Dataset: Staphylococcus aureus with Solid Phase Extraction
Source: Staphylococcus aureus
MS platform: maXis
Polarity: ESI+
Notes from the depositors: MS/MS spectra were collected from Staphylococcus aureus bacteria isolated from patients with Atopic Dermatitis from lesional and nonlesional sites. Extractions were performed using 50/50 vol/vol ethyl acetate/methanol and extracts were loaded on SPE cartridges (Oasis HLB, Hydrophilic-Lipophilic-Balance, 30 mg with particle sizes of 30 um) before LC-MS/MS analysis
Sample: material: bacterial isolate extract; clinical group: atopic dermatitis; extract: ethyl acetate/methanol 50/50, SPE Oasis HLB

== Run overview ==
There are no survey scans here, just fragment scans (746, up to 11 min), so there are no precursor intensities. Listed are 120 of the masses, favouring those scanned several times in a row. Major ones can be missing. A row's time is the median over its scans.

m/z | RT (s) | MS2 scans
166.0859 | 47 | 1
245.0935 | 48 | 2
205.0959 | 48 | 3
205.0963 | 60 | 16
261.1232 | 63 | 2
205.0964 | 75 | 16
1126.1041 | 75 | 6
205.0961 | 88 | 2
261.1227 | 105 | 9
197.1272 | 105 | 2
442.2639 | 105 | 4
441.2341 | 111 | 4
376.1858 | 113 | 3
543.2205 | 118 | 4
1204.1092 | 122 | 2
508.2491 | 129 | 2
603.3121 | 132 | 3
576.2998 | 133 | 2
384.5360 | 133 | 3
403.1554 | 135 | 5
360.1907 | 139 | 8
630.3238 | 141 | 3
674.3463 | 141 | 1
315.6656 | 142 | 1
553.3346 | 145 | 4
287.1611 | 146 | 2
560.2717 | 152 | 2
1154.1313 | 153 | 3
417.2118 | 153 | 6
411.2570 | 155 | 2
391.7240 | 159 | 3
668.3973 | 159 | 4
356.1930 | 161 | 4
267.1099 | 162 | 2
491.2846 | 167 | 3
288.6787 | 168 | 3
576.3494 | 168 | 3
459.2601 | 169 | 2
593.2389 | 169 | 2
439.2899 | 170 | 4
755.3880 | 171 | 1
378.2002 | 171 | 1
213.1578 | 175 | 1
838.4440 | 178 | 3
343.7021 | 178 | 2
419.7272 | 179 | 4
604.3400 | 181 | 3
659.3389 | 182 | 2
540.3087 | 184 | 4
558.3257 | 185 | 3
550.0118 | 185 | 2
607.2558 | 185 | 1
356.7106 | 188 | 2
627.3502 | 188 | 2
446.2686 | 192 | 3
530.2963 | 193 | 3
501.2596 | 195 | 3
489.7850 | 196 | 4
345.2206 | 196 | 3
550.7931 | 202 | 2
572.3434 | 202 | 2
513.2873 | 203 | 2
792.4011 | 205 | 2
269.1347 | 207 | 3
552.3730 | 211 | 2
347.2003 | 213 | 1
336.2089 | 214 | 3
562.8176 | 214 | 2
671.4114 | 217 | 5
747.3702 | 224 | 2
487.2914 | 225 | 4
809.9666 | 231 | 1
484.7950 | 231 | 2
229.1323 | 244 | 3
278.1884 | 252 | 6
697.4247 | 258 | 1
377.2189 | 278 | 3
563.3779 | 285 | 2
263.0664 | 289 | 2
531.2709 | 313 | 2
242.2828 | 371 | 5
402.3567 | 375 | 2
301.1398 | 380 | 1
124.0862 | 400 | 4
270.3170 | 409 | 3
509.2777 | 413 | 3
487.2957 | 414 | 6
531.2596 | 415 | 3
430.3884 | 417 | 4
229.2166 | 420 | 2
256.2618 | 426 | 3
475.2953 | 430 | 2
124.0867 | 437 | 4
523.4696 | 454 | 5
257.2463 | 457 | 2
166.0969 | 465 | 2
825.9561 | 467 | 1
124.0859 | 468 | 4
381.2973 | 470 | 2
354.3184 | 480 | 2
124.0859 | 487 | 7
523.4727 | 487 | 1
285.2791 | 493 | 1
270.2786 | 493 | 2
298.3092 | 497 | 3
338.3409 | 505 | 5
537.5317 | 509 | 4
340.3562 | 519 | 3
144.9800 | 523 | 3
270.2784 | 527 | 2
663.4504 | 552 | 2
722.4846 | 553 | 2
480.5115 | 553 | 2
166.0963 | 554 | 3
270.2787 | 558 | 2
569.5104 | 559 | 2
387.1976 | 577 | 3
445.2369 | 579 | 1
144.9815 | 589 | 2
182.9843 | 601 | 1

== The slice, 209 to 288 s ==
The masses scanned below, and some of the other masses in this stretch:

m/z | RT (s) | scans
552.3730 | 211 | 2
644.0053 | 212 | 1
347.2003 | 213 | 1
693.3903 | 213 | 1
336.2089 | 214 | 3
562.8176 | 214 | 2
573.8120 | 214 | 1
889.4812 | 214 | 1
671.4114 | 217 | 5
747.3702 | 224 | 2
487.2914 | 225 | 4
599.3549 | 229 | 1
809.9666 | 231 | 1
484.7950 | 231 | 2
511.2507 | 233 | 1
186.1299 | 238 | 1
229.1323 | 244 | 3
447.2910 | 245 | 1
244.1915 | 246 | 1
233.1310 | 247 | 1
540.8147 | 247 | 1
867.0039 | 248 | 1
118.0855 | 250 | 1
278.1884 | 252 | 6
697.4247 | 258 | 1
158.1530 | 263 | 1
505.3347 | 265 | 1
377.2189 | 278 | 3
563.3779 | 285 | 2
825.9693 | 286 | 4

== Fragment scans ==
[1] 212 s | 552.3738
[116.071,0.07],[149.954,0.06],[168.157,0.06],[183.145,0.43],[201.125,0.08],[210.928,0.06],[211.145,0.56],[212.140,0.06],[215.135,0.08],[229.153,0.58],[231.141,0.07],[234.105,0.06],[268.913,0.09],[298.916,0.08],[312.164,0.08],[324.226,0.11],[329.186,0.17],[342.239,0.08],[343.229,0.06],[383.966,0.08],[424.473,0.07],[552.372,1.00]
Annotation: Ion formula probably C28H50N5O6+. (p = 0.58).
Fragment ions:
  552.372: precursor
  312.164: C13H22N5O4+
  234.105: C8H16N3O5+
  229.153: C11H21N2O3+
  211.145: C11H19N2O2+
  116.071: C5H10NO2+
Possible structures for C28H49N5O6 [M+H]+ (probability):
  CCC(C)C(N)C(=O)N1CCCC1C(=O)NC(C(=O)N1CCCC1C(=O)NC(C(=O)O)C(C)CC)C(C)CC (in silico) 0.11
  CC(C)CC(N)C(=O)N1CCCC1C(=O)NC(CC(C)C)C(=O)N1CCCC1C(=O)NC(CC(C)C)C(=O)O 0.03
  something else 0.86

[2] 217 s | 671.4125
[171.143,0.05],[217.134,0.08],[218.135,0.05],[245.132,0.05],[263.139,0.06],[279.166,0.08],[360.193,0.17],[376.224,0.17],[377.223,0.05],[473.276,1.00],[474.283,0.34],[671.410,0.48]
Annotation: Tentatively CC(C)CC(NC(=O)C(Cc1ccccc1)NC(=O)C1CCCN1C(=O)C1CCCN1C(=O)C(NC(=O)C(N)C(C)C)C(C)C)C(=O)O or a related isomer (C35H54N6O7, [M+H]+). (p = 0.56). Likely class: Polypeptides.
Fragment ions:
  671.410: precursor
  474.283: C27H40NO6+
  473.276: C25H37N4O5+
  279.166: C10H23N4O5+
  245.132: C19H17+
  217.134: C13H17N2O+

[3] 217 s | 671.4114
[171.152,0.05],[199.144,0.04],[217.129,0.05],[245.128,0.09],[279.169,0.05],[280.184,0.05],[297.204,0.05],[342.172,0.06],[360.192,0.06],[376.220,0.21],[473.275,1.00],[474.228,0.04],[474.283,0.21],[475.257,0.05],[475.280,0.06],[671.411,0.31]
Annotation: Tentatively CC(C)CC(NC(=O)C(Cc1ccccc1)NC(=O)C1CCCN1C(=O)C1CCCN1C(=O)C(NC(=O)C(N)C(C)C)C(C)C)C(=O)O or a related isomer (C35H54N6O7, [M+H]+). (p = 0.54). Likely class: Polypeptides.
Fragment ions:
  671.411: precursor
  475.257: C24H35N4O6+
  474.283: C27H40NO6+
  474.228: C23H32N5O6+
  280.184: C11H26N3O5+
  279.169: C15H23N2O3+
  245.128: C14H17N2O2+
  217.129: C8H17N4O3+
  199.144: C10H19N2O2+

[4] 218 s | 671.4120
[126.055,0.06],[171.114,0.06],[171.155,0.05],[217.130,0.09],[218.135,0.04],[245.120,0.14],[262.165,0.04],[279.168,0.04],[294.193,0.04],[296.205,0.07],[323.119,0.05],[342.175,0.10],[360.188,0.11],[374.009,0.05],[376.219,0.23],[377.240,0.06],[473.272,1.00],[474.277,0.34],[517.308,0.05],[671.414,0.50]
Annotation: Tentatively CC(C)CC(NC(=O)C(Cc1ccccc1)NC(=O)C1CCCN1C(=O)C1CCCN1C(=O)C(NC(=O)C(N)C(C)C)C(C)C)C(=O)O or a related isomer (C35H54N6O7, [M+H]+). (p = 0.52). Likely class: Polypeptides. A better scan would help confirm this.
Fragment ions:
  671.414: precursor
  342.175: C14H24N5O5+
  323.119: C22H15N2O+
  171.114: C8H15N2O2+
  126.055: C6H8NO2+

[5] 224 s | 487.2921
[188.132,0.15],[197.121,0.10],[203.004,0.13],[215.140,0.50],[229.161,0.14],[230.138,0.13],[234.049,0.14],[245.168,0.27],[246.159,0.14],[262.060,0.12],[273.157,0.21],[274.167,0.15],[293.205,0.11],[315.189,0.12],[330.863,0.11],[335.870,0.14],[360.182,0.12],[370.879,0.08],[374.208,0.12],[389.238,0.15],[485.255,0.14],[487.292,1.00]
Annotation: Ion formula probably C26H39N4O5+. A better scan would help confirm this. (p = 0.73).
Fragment ions:
  487.292: precursor
  389.238: C22H33N2O4+ (C4H6N2O lost)
  315.189: C15H27N2O5+
  293.205: C13H29N2O5+
  262.060: C15H8N3O2+
  246.159: C14H20N3O+
  234.049: C10H8N3O4+
  230.138: C11H20NO4+
  215.140: C10H19N2O3+

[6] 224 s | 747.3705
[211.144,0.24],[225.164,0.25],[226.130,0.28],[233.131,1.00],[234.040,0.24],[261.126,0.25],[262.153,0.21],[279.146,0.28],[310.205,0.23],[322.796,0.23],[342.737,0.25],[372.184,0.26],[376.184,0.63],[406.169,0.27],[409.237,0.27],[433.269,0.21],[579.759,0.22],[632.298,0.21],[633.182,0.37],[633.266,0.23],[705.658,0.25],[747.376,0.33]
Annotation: Likely formula C39H50N6O9 ([M+H]+, ion C39H51N6O9+). (p = 0.87). Likely class: Polypeptides. A better scan would help confirm this.
Fragment ions:
  747.376: precursor
  632.298: C35H42N3O8+
  310.205: C11H28N5O5+
  262.153: C14H20N3O2+
  261.126: C19H17O+
  233.131: C18H17+
  211.144: C11H19N2O2+

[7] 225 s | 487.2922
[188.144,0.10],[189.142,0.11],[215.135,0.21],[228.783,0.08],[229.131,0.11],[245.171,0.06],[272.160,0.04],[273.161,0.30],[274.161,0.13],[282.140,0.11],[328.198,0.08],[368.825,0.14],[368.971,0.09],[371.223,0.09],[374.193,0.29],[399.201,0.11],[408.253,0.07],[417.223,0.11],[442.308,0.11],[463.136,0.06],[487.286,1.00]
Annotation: Likely formula C26H38N4O5 ([M+H]+, ion C26H39N4O5+). A better scan would help confirm this. (p = 0.72).
Fragment ions:
  487.286: precursor
  399.201: C21H27N4O4+ (C5H12O lost)
  374.193: C21H28NO5+
  274.161: C13H24NO5+
  273.161: C16H21N2O2+
  272.160: C12H22N3O4+
  188.144: C13H18N+

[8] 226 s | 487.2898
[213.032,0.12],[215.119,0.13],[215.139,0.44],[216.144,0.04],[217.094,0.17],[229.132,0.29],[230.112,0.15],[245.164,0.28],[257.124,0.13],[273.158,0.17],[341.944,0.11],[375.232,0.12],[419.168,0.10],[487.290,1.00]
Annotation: Likely formula C26H38N4O5 ([M+H]+, ion C26H39N4O5+). A better scan would help confirm this. (p = 0.72).
Fragment ions:
  487.290: precursor
  273.158: C16H21N2O2+
  257.124: C10H17N4O4+
  245.164: C15H21N2O+
  230.112: C9H16N3O4+
  229.132: C14H17N2O+
  217.094: C7H13N4O4+
  215.139: C10H19N2O3+
  215.119: C13H15N2O+

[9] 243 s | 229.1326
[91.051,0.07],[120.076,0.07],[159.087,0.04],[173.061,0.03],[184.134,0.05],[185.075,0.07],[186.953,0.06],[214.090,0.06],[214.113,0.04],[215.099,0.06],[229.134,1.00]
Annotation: The ion is C14H17N2O+. A better scan would help confirm this.

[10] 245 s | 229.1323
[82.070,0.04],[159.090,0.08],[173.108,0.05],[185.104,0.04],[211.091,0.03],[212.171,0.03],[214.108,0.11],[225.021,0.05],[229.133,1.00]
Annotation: Ion formula probably C14H17N2O+. (p = 0.69).
Fragment ions:
  229.133: precursor
  173.108: C11H13N2+ (C3H4O lost)
  159.090: C10H11N2+ (C4H6O lost)
Possible structures for C14H16N2O [M+H]+ (probability):
  7-methoxy-1,2,3,4-tetrahydroacridin-9-amine, COc1ccc2nc3c(c(N)c2c1)CCCC3 0.20
  6-methoxy-1,9-dimethyl-5,8-dihydropyrido[3,4-b]indole, COC1=CCc2c(c3ccnc(C)c3n2C)C1 0.05
  Cc1cc2c(nc1C)NC1=C(C2)C(=O)CCC1 0.03
  something else 0.72

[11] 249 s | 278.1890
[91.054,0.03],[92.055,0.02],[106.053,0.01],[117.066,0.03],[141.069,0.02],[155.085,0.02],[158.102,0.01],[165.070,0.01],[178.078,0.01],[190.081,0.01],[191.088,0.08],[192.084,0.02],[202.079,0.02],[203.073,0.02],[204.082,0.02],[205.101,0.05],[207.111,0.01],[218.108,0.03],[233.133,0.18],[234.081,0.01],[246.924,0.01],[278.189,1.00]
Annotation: The ion is C20H24N+. A better scan would help confirm this. (p = 0.97).
Fragment ions:
  278.189: precursor
  233.133: C18H17+ (C2H7N lost)
  205.101: C16H13+ (C4H11N lost)
  165.070: C13H9+
  155.085: C12H11+
  141.069: C11H9+
  91.054: C7H7+

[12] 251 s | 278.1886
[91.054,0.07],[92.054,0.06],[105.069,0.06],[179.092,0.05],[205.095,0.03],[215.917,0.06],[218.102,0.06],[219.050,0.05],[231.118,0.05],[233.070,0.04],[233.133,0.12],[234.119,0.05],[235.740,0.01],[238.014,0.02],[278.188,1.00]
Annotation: The ion is C20H24N+.

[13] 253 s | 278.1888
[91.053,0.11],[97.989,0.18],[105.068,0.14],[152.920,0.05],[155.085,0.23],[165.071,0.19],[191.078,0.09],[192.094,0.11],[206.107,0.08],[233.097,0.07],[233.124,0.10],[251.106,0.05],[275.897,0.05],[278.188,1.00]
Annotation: The ion is C20H24N+. A better scan would help confirm this.

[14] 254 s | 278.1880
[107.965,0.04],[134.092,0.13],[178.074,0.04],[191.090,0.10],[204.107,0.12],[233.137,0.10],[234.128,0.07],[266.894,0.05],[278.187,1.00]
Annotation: The ion is C20H24N+. A better scan would help confirm this.

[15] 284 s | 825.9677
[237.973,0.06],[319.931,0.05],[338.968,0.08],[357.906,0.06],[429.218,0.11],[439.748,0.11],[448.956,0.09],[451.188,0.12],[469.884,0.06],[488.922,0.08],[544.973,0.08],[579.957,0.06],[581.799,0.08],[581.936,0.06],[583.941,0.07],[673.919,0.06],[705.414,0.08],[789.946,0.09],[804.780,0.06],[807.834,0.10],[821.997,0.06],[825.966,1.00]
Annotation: Mass differences fit 2 H2O to 789.946. No confident formula. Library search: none.

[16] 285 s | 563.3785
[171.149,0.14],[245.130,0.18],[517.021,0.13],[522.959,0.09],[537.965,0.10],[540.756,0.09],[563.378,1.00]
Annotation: Ion formula probably C27H56NaO10+. This ion alone may not settle the call.

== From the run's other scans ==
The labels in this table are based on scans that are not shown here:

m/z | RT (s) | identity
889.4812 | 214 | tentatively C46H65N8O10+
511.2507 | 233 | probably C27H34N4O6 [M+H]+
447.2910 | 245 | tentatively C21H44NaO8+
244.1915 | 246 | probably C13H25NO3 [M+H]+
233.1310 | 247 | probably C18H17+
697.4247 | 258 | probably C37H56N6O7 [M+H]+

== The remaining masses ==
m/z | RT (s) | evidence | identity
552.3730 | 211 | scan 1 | tentatively C28H50N5O6+
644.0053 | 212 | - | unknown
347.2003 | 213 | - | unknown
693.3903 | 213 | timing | probably [M+Na]+ of the molecule that gives 671.4114 (C35H54N6O7)
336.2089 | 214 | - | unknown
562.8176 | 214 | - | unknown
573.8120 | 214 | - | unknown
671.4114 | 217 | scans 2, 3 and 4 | tentatively CC(C)CC(NC(=O)C(Cc1ccccc1)NC(=O)C1CCCN1C(=O)C1CCCN1C(=O)C(NC(=O)C(N)C(C)C)C(C)C)C(=O)O or an isomer, C35H54N6O7 [M+H]+
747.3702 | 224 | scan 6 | probably C39H50N6O9 [M+H]+
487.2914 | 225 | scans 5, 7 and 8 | probably C26H38N4O5 [M+H]+
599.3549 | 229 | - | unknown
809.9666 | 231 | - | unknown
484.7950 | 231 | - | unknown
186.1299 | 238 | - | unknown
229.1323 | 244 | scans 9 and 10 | probably C14H17N2O+
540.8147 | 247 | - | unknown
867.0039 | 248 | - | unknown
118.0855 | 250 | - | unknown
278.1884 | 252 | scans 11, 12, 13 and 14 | probably C20H24N+
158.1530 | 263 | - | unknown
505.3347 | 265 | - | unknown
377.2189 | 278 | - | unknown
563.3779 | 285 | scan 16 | tentatively C27H56NaO10+
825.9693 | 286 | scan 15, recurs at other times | unknown (perhaps background, or a peak's tail)

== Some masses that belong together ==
- At 217 s, 2 masses probably come from one molecule, tentatively CC(C)CC(NC(=O)C(Cc1ccccc1)NC(=O)C1CCCN1C(=O)C1CCCN1C(=O)C(NC(=O)C(N)C(C)C)C(C)C)C(=O)O or an isomer (C35H54N6O7): 671.4114 [M+H]+ and 693.3903 [M+Na]+.